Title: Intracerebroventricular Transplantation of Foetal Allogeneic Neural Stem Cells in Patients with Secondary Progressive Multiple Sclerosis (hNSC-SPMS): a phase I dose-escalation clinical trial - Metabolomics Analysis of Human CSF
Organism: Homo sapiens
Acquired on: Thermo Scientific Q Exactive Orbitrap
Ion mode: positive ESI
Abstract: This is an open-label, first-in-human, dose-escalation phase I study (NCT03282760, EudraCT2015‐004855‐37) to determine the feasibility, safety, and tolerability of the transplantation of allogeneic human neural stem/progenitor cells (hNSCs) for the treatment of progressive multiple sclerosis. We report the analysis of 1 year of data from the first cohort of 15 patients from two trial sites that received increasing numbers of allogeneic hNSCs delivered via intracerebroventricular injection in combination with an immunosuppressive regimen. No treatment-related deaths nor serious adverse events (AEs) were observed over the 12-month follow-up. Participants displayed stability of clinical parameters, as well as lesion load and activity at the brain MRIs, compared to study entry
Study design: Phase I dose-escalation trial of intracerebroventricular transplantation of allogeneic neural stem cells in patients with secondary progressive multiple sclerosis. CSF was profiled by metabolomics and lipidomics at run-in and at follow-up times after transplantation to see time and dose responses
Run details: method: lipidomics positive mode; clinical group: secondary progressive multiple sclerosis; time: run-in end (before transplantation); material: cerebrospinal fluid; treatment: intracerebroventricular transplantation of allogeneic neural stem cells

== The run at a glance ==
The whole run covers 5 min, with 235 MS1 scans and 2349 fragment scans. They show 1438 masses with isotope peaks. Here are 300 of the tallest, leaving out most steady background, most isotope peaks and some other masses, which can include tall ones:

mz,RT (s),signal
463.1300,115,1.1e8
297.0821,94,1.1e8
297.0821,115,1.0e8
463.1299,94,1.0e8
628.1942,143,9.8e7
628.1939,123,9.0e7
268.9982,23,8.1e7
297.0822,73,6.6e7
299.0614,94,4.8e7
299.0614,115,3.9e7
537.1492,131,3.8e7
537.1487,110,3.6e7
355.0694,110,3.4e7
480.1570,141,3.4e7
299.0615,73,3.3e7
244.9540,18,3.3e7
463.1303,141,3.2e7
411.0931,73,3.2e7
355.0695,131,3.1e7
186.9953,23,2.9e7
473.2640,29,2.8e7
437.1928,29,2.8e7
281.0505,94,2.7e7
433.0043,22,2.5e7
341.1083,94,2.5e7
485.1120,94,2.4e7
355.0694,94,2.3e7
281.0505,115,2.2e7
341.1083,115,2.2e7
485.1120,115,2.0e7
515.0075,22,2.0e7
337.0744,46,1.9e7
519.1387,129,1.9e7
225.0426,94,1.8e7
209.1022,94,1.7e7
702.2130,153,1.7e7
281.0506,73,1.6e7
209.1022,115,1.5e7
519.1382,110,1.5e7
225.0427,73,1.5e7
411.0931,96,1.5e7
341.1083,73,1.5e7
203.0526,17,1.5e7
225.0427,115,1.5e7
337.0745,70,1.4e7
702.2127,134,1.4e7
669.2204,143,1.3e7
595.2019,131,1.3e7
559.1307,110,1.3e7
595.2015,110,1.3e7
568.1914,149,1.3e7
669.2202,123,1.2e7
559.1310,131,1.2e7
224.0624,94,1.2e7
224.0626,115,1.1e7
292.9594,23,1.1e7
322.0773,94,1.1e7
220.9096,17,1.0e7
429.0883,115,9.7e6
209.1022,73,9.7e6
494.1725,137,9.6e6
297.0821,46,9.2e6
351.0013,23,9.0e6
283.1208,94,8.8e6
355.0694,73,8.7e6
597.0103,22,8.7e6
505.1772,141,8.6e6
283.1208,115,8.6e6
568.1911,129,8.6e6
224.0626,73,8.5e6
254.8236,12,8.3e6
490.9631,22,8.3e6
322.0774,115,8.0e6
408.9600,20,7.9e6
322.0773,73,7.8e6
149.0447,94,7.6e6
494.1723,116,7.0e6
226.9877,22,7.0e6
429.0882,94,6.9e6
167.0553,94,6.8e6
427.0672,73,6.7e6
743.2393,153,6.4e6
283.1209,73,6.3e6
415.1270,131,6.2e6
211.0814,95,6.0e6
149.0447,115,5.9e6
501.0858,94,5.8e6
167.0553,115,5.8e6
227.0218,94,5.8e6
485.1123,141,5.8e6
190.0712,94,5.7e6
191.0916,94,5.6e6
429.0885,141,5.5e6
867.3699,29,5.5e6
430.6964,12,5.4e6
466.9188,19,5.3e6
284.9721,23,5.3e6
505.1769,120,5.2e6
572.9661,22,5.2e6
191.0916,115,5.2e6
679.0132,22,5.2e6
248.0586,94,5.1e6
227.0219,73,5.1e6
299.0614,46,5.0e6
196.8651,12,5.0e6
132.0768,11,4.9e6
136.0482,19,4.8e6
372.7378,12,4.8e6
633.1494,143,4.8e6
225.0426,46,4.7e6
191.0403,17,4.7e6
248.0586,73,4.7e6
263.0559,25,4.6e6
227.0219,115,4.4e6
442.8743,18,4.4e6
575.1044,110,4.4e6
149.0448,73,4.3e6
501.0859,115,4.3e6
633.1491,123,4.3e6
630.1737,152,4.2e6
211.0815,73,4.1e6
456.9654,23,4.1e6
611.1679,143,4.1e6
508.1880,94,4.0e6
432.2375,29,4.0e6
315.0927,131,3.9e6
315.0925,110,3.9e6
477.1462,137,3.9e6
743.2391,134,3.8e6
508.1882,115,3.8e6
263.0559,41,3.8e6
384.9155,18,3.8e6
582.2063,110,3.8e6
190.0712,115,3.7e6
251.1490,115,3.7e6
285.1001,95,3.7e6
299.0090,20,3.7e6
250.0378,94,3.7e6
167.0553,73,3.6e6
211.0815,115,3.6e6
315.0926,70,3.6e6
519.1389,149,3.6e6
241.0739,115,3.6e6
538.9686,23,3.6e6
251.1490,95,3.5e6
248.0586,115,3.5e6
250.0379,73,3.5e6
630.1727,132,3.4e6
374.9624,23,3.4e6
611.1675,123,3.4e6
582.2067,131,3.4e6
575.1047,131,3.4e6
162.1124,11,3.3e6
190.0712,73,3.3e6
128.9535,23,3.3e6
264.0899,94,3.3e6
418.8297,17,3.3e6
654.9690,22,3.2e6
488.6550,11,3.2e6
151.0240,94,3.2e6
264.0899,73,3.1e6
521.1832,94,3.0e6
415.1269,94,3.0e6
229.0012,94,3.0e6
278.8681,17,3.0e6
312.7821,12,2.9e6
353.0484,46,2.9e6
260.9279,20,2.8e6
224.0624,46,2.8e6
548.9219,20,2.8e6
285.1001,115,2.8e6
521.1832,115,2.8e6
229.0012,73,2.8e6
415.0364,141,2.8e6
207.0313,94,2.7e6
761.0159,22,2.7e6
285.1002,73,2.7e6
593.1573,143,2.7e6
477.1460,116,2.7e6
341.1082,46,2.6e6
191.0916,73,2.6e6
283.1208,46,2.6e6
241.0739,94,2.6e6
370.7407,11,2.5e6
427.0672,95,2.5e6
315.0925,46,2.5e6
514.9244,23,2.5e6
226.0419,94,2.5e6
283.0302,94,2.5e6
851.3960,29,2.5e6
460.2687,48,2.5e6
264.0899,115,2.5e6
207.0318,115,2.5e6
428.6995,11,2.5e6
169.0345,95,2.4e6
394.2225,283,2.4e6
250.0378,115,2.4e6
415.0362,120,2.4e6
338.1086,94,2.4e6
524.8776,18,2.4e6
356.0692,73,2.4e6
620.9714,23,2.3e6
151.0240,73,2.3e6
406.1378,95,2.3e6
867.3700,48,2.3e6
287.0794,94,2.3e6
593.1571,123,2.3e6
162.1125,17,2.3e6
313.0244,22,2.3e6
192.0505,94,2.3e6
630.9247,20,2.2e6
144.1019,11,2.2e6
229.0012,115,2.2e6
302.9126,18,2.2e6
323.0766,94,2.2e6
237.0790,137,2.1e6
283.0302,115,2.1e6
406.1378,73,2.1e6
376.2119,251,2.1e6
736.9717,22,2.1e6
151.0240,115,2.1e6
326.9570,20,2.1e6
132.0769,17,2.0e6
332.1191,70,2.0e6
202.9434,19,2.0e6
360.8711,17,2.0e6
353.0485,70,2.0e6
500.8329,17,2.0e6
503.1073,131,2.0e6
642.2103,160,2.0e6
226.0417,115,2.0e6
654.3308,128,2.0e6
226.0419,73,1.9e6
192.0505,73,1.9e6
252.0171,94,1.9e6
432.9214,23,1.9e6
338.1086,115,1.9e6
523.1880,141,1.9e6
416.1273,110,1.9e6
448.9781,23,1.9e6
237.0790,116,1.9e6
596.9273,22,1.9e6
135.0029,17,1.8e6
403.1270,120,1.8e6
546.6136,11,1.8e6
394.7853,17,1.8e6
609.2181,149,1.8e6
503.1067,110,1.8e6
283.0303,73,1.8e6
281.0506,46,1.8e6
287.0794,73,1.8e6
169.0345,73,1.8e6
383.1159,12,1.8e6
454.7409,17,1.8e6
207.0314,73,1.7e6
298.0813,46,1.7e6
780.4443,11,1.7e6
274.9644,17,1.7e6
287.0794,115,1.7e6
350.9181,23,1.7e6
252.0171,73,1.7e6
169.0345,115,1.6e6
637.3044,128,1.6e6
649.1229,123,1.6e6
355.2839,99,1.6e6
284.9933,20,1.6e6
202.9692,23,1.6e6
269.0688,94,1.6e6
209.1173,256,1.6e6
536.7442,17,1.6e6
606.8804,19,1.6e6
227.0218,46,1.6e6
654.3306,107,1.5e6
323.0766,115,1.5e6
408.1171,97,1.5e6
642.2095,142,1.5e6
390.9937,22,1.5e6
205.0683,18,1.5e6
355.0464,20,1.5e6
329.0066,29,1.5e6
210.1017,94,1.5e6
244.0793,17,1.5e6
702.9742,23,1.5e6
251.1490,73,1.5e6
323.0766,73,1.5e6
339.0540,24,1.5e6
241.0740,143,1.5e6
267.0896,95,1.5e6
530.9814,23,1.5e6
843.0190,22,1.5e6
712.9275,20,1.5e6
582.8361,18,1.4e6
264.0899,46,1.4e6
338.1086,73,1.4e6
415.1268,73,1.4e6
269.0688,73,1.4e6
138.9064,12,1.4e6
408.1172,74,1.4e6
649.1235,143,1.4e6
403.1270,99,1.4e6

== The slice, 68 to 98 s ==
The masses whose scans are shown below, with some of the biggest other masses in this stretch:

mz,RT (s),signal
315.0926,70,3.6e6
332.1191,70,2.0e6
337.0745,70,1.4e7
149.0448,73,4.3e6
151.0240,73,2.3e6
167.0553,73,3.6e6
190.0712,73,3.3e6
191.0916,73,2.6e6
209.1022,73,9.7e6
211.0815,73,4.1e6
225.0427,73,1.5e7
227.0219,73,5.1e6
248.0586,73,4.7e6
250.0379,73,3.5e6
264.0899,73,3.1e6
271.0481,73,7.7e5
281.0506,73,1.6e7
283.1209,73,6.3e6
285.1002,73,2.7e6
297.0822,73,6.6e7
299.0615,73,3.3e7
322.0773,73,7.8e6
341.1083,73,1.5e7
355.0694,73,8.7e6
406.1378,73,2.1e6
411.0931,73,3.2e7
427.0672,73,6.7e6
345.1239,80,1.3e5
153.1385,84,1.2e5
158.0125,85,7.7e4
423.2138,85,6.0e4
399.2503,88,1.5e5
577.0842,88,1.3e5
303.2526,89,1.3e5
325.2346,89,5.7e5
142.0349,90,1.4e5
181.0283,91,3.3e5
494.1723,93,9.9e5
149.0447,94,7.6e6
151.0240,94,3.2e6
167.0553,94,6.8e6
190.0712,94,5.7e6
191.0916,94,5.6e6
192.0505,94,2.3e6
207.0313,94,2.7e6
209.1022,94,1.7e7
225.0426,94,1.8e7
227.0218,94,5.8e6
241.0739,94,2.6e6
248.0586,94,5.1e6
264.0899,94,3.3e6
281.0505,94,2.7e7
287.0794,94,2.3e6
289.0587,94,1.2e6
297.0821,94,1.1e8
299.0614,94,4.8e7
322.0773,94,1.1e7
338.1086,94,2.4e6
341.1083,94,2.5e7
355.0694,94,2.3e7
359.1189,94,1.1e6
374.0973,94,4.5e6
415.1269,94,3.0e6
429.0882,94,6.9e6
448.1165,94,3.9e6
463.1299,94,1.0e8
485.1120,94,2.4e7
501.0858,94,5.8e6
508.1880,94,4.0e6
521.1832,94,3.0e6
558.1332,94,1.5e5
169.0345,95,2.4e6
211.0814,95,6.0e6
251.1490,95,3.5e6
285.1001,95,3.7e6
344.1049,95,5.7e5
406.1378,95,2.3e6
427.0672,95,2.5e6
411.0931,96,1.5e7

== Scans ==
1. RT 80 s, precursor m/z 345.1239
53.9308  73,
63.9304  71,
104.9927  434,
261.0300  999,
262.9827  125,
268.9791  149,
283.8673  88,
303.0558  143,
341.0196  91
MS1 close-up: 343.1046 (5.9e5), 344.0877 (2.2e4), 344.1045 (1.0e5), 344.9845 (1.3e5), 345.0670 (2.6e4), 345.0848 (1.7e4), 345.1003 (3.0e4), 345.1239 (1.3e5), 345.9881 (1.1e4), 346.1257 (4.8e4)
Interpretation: Candidate ion formulas, none certain: C18H18FN2O4+ 0.17. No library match. The spectrum may be mixed.

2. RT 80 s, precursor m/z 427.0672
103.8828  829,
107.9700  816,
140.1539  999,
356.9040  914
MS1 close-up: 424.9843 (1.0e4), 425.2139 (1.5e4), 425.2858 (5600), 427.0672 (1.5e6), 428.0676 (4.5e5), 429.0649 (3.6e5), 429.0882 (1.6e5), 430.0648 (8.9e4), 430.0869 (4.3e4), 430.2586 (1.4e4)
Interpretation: Reads as inorganic or metal-containing ion. Confidence 0.65.

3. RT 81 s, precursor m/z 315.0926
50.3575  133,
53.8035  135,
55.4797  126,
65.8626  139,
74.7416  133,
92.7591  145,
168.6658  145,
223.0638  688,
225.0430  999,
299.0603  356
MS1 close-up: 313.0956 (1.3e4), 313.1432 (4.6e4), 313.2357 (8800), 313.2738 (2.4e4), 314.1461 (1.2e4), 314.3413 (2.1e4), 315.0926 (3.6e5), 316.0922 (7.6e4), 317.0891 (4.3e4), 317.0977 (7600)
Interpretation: Reads as siloxane background ion. Confidence 0.95.

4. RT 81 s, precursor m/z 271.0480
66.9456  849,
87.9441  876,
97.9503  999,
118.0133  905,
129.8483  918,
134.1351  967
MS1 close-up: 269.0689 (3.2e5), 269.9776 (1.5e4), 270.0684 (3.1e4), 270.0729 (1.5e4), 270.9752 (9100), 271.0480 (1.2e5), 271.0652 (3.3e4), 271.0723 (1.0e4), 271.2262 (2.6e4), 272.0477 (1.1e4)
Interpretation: Reads as inorganic or metal-containing ion. Confidence 0.65.

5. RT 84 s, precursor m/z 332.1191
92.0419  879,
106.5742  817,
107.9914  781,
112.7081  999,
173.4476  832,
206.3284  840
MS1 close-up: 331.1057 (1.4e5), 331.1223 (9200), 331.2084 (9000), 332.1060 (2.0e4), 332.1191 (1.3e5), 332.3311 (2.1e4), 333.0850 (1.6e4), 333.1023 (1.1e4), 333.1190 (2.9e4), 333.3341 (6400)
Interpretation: Reads as siloxane background ion. A better scan would help confirm this. Confidence 0.93.

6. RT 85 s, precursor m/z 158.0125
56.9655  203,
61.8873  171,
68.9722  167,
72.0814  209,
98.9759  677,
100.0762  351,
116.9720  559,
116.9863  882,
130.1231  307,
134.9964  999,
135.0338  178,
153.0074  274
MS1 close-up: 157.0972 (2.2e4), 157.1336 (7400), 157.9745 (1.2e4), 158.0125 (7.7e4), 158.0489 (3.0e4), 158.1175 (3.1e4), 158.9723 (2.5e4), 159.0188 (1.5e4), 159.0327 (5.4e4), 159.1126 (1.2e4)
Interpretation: Reads as inorganic or metal-containing ion. Confidence 0.80. The spectrum may be mixed.

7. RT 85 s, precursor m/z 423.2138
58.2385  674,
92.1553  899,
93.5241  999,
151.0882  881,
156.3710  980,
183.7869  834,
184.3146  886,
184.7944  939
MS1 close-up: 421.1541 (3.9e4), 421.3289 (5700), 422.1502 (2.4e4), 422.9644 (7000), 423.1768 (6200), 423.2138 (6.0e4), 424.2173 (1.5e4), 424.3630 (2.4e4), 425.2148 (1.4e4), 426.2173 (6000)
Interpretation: Tentative composition C24H32NaO5+. This ion alone may not settle the call. Much of the strong signal is not assigned to this ion.

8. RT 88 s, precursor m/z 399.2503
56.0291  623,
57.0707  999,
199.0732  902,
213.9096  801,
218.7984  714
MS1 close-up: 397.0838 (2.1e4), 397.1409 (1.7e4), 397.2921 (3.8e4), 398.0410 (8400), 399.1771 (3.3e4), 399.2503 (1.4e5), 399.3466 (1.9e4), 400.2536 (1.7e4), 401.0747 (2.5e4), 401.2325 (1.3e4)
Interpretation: Assigned product ions: 199.0732 C6H16O5P+, 57.0707 C4H9+. Tentatively Tri(butoxyethyl)phosphate, CCCCOCCOP(=O)(OCCOCCCC)OCCOCCCC (C18H39O7P, [M+H]+). Much of the strong signal is not assigned to this ion.

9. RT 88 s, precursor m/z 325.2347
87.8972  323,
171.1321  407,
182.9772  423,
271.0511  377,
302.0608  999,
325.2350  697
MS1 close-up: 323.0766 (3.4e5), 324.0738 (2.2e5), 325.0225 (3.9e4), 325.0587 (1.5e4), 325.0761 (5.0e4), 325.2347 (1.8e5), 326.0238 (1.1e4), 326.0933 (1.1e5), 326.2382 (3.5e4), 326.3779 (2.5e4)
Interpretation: Tentative composition C17H34NaO4+. This ion alone may not settle the call. Much of the strong signal is not assigned to this ion.

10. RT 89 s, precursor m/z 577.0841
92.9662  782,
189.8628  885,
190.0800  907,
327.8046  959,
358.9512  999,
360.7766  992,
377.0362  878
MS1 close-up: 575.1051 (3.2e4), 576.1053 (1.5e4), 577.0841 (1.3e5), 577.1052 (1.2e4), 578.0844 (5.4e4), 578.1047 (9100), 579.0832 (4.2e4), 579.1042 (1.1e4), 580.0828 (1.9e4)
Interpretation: Reads as inorganic or metal-containing ion. Confidence 0.65.

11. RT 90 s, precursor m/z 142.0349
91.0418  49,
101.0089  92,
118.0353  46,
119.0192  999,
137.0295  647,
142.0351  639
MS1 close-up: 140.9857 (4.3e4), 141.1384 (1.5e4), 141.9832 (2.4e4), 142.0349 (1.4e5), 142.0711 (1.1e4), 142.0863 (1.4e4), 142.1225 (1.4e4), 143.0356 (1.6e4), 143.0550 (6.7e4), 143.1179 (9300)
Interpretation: Likely magnesium adduct ion: MgC4H8NO3+. Confidence 0.95.

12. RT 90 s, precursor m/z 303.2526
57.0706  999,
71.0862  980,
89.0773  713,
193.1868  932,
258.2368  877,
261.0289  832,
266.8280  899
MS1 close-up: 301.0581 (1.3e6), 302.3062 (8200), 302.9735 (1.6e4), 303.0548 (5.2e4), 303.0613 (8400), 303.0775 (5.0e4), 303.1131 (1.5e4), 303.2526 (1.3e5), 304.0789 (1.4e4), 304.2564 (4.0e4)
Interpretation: Fragments: 71.0862 C5H11+, 57.0706 C4H9+. Tentative composition C17H35O4+. Much of the strong signal is not assigned to this ion. The spectrum may be mixed.

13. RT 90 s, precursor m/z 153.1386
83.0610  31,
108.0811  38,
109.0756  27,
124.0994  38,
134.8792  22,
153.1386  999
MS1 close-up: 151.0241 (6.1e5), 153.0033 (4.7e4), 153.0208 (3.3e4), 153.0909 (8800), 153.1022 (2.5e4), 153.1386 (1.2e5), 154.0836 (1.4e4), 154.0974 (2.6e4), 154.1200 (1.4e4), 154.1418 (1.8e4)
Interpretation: Neutral losses: C2H7N to 108.0811. Tentative composition C9H17N2+. Confidence 0.84.

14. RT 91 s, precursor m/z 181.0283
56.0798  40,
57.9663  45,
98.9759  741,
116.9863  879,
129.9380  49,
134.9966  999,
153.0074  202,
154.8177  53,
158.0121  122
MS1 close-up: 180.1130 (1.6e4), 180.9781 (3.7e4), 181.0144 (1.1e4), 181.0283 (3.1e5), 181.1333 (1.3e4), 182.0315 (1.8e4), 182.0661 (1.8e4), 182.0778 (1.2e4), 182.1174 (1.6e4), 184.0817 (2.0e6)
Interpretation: Likely calcium adduct ion: CaC6H9N2O2+. Confidence 0.89.

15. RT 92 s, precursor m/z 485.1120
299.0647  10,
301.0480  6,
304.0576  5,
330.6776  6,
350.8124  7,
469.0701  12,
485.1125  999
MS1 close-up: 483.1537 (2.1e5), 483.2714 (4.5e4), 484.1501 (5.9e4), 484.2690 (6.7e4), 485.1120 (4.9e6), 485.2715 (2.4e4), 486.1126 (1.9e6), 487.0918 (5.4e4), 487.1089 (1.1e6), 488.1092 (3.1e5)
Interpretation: Tentative composition C23H21F3N2NaO3S+. This ion alone may not settle the call.

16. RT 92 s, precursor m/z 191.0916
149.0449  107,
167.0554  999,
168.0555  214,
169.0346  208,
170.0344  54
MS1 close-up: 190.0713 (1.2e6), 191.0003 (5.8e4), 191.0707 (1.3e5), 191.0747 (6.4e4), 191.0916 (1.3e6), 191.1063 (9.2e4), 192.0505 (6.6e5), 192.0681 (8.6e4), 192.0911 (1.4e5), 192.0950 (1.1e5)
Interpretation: Reads as siloxane background ion. Confidence 0.95.

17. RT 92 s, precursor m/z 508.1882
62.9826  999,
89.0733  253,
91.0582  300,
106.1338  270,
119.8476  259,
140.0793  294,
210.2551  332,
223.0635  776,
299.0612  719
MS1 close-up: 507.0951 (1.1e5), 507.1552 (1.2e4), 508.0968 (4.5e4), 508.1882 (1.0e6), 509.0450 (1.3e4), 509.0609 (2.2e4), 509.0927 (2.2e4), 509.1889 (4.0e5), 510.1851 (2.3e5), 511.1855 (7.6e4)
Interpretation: Reads as siloxane background ion. Confidence 0.95.

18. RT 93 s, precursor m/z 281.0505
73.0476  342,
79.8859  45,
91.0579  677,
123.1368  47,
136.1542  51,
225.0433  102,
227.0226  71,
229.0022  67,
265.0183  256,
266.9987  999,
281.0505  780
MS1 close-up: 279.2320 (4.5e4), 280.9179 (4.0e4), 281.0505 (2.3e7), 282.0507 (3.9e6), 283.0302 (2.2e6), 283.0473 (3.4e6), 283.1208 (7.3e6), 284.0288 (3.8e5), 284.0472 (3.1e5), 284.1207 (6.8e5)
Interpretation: Reads as siloxane background ion. Confidence 0.95.

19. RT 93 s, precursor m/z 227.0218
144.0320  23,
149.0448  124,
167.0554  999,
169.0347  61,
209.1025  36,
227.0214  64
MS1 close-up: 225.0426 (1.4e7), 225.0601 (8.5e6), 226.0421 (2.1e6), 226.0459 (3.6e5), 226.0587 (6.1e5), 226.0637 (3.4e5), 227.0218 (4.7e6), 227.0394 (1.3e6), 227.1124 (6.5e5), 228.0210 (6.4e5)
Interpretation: Reads as siloxane background ion. Confidence 0.95.

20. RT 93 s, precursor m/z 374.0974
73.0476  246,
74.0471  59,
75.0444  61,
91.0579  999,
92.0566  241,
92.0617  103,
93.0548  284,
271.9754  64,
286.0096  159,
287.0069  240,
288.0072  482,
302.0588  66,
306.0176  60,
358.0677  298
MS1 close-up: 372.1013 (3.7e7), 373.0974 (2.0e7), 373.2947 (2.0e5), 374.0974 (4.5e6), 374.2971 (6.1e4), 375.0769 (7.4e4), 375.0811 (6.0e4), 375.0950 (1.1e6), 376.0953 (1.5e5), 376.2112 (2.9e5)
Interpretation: Candidate ion formulas, none certain: C15H18F2N3O4S+ 0.55. If right, neutral C15H17F2N3O4S, [M+H]+. Assuming C15H18F2N3O4S+: peaks explained: 358.0677 C14H14F2N3O4S+, 91.0579 C4H11S+. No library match.

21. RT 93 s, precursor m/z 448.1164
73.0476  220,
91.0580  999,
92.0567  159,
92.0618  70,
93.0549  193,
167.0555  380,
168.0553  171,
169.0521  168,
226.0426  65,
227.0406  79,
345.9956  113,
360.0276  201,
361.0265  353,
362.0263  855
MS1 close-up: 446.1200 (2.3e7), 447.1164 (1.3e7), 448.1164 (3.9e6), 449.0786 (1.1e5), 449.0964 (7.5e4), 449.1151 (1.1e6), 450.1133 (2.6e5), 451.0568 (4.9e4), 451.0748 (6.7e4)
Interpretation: Reads as metal adduct ion. Confidence 0.54.

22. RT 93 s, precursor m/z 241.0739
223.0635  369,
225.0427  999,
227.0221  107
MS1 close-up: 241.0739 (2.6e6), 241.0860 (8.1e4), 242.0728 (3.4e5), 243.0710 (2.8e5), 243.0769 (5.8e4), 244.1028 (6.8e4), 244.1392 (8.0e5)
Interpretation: Reads as siloxane background ion. Confidence 0.95.

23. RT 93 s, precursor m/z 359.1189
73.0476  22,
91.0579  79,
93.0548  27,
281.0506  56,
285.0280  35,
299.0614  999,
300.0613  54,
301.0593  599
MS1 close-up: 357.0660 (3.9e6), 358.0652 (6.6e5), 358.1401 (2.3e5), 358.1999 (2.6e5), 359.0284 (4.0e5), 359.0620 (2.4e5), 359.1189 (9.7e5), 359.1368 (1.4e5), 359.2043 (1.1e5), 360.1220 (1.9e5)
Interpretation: Reads as siloxane background ion. Confidence 0.95.

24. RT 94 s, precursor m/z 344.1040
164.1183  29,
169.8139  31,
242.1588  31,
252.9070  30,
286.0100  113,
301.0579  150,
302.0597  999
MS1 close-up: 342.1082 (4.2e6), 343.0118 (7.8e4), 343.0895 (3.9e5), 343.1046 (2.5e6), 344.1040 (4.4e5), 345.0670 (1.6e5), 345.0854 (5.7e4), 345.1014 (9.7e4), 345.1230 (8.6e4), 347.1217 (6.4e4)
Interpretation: Candidate ion formulas, none certain: C18H19NO4P+ 0.15. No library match.

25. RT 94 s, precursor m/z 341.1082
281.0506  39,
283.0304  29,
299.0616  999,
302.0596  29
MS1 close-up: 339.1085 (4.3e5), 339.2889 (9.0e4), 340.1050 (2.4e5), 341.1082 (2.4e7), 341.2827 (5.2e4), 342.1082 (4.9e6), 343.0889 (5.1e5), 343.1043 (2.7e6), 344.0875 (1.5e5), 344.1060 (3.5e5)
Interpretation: Reads as siloxane background ion. Confidence 0.95.

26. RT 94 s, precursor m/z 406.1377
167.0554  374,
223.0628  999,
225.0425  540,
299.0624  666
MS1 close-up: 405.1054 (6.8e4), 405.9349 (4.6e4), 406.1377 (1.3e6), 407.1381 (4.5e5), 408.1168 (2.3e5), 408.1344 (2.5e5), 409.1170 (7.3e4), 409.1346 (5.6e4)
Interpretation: Reads as siloxane background ion. Confidence 0.95.

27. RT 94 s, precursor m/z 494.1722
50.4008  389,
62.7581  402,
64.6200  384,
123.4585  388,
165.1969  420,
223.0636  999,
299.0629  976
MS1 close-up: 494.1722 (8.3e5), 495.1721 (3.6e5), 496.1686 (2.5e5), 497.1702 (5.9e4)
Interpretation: Reads as siloxane background ion. A better scan would help confirm this. Confidence 0.93.

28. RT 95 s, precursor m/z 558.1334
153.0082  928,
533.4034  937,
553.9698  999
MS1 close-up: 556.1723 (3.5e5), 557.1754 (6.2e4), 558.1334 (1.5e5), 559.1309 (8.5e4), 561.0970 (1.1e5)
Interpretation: Tentative composition C21H28N5O9S2+.

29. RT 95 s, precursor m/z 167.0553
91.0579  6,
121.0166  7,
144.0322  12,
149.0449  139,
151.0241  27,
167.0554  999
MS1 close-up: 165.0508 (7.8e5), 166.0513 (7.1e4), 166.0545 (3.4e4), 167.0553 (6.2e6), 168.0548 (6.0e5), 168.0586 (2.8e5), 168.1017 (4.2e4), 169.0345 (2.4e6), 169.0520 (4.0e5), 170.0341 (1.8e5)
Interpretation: Neutral losses: H2O to 149.0449. Likely formula C5H10O6 ([M+H]+, ion C5H11O6+). Confidence 0.83.
Possible structures for C5H10O6 [M+H]+ (probability): 44% Xylonic acid, O=C(O)C(O)C(O)C(O)CO; 4% Xylan,Birch, OC1OC(O)C(O)C(O)C1O; 52% not listed

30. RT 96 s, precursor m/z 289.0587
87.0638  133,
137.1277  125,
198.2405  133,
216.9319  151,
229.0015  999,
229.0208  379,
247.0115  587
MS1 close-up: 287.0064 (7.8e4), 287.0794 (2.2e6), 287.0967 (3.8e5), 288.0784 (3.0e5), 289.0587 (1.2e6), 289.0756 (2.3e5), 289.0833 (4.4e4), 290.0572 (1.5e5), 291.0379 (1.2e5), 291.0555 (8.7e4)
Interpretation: Neutral losses: C3H6 to 247.0115. Tentative composition C11H14ClN2O5+. A better scan would help confirm this. Confidence 0.79.

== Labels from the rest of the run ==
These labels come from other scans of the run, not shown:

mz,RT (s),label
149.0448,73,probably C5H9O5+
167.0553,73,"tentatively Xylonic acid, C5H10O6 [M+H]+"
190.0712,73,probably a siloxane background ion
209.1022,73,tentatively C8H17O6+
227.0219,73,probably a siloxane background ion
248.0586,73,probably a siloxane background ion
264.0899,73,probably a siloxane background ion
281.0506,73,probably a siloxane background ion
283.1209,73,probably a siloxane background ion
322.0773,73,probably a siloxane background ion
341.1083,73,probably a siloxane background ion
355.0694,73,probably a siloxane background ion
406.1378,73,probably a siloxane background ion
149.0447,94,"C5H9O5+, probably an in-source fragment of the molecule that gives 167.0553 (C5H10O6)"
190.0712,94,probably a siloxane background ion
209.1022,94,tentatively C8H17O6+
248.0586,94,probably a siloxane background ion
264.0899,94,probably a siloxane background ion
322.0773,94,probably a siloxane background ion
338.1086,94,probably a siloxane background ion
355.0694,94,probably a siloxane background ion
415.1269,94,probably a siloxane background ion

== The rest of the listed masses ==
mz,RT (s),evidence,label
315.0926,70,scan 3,probably a siloxane background ion
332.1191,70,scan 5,probably a siloxane background ion
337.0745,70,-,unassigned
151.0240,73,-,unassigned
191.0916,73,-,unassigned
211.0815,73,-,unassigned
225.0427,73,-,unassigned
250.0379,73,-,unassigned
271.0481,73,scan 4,probably an inorganic or metal-containing ion
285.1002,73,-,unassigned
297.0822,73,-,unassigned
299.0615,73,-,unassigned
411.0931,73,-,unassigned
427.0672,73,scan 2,probably an inorganic or metal-containing ion
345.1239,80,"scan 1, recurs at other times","unassigned (perhaps background, or a peak's tail)"
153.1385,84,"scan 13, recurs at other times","tentatively C9H17N2+ (perhaps background, or a peak's tail)"
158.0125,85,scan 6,probably an inorganic or metal-containing ion
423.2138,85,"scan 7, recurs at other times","tentatively C24H32NaO5+ (the spectrum may be mixed) (perhaps background, or a peak's tail)"
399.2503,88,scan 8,"tentatively Tri(butoxyethyl)phosphate, C18H39O7P [M+H]+ (the spectrum may be mixed), usually a lab contaminant"
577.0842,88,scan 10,probably an inorganic or metal-containing ion
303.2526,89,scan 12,tentatively C17H35O4+ (the spectrum may be mixed)
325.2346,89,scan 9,tentatively C17H34NaO4+ (the spectrum may be mixed)
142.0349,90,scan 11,probably a magnesium adduct ion
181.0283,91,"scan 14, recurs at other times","probably a calcium adduct ion (perhaps background, or a peak's tail)"
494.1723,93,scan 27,probably a siloxane background ion
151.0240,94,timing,probably an in-source fragment of the molecule that gives 167.0553 (C5H10O6)
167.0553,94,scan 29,probably C5H10O6 [M+H]+
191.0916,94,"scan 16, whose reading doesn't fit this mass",unassigned
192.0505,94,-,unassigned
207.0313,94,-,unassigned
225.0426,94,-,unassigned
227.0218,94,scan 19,probably a siloxane background ion
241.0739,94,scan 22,probably a siloxane background ion
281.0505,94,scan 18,probably a siloxane background ion
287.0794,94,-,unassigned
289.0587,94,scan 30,tentatively C11H14ClN2O5+
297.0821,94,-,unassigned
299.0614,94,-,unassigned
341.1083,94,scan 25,probably a siloxane background ion
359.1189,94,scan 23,probably a siloxane background ion
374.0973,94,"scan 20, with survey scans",probably an isotope peak of 371.1007
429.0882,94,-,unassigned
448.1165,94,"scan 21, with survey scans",probably an isotope peak of 445.1194
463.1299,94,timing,probably [M+H]+ of the molecule that gives 485.1120 (tentatively C23H21F3N2O3S)
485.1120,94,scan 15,"tentatively C23H21F3N2NaO3S+, which with 463.1299 and 501.0858 fits [M+Na]+ of C23H21F3N2O3S"
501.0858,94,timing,probably [M+K]+ of the molecule that gives 485.1120 (tentatively C23H21F3N2O3S)
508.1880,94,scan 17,probably a siloxane background ion
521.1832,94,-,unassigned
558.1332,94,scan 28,tentatively C21H28N5O9S2+
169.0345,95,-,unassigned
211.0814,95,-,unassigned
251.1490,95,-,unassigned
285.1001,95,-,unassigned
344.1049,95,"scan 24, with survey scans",probably an isotope peak of 341.1083
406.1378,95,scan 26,probably a siloxane background ion
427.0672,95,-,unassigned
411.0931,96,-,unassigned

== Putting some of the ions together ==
- At 94 s, 3 masses probably come from one molecule, C5H10O6: 167.0553 [M+H]+, 149.0447 fragment and 151.0240 fragment.
- At 94 s, 3 masses probably come from one molecule, C23H21F3N2O3S: 485.1120 [M+Na]+, 463.1299 [M+H]+ and 501.0858 [M+K]+.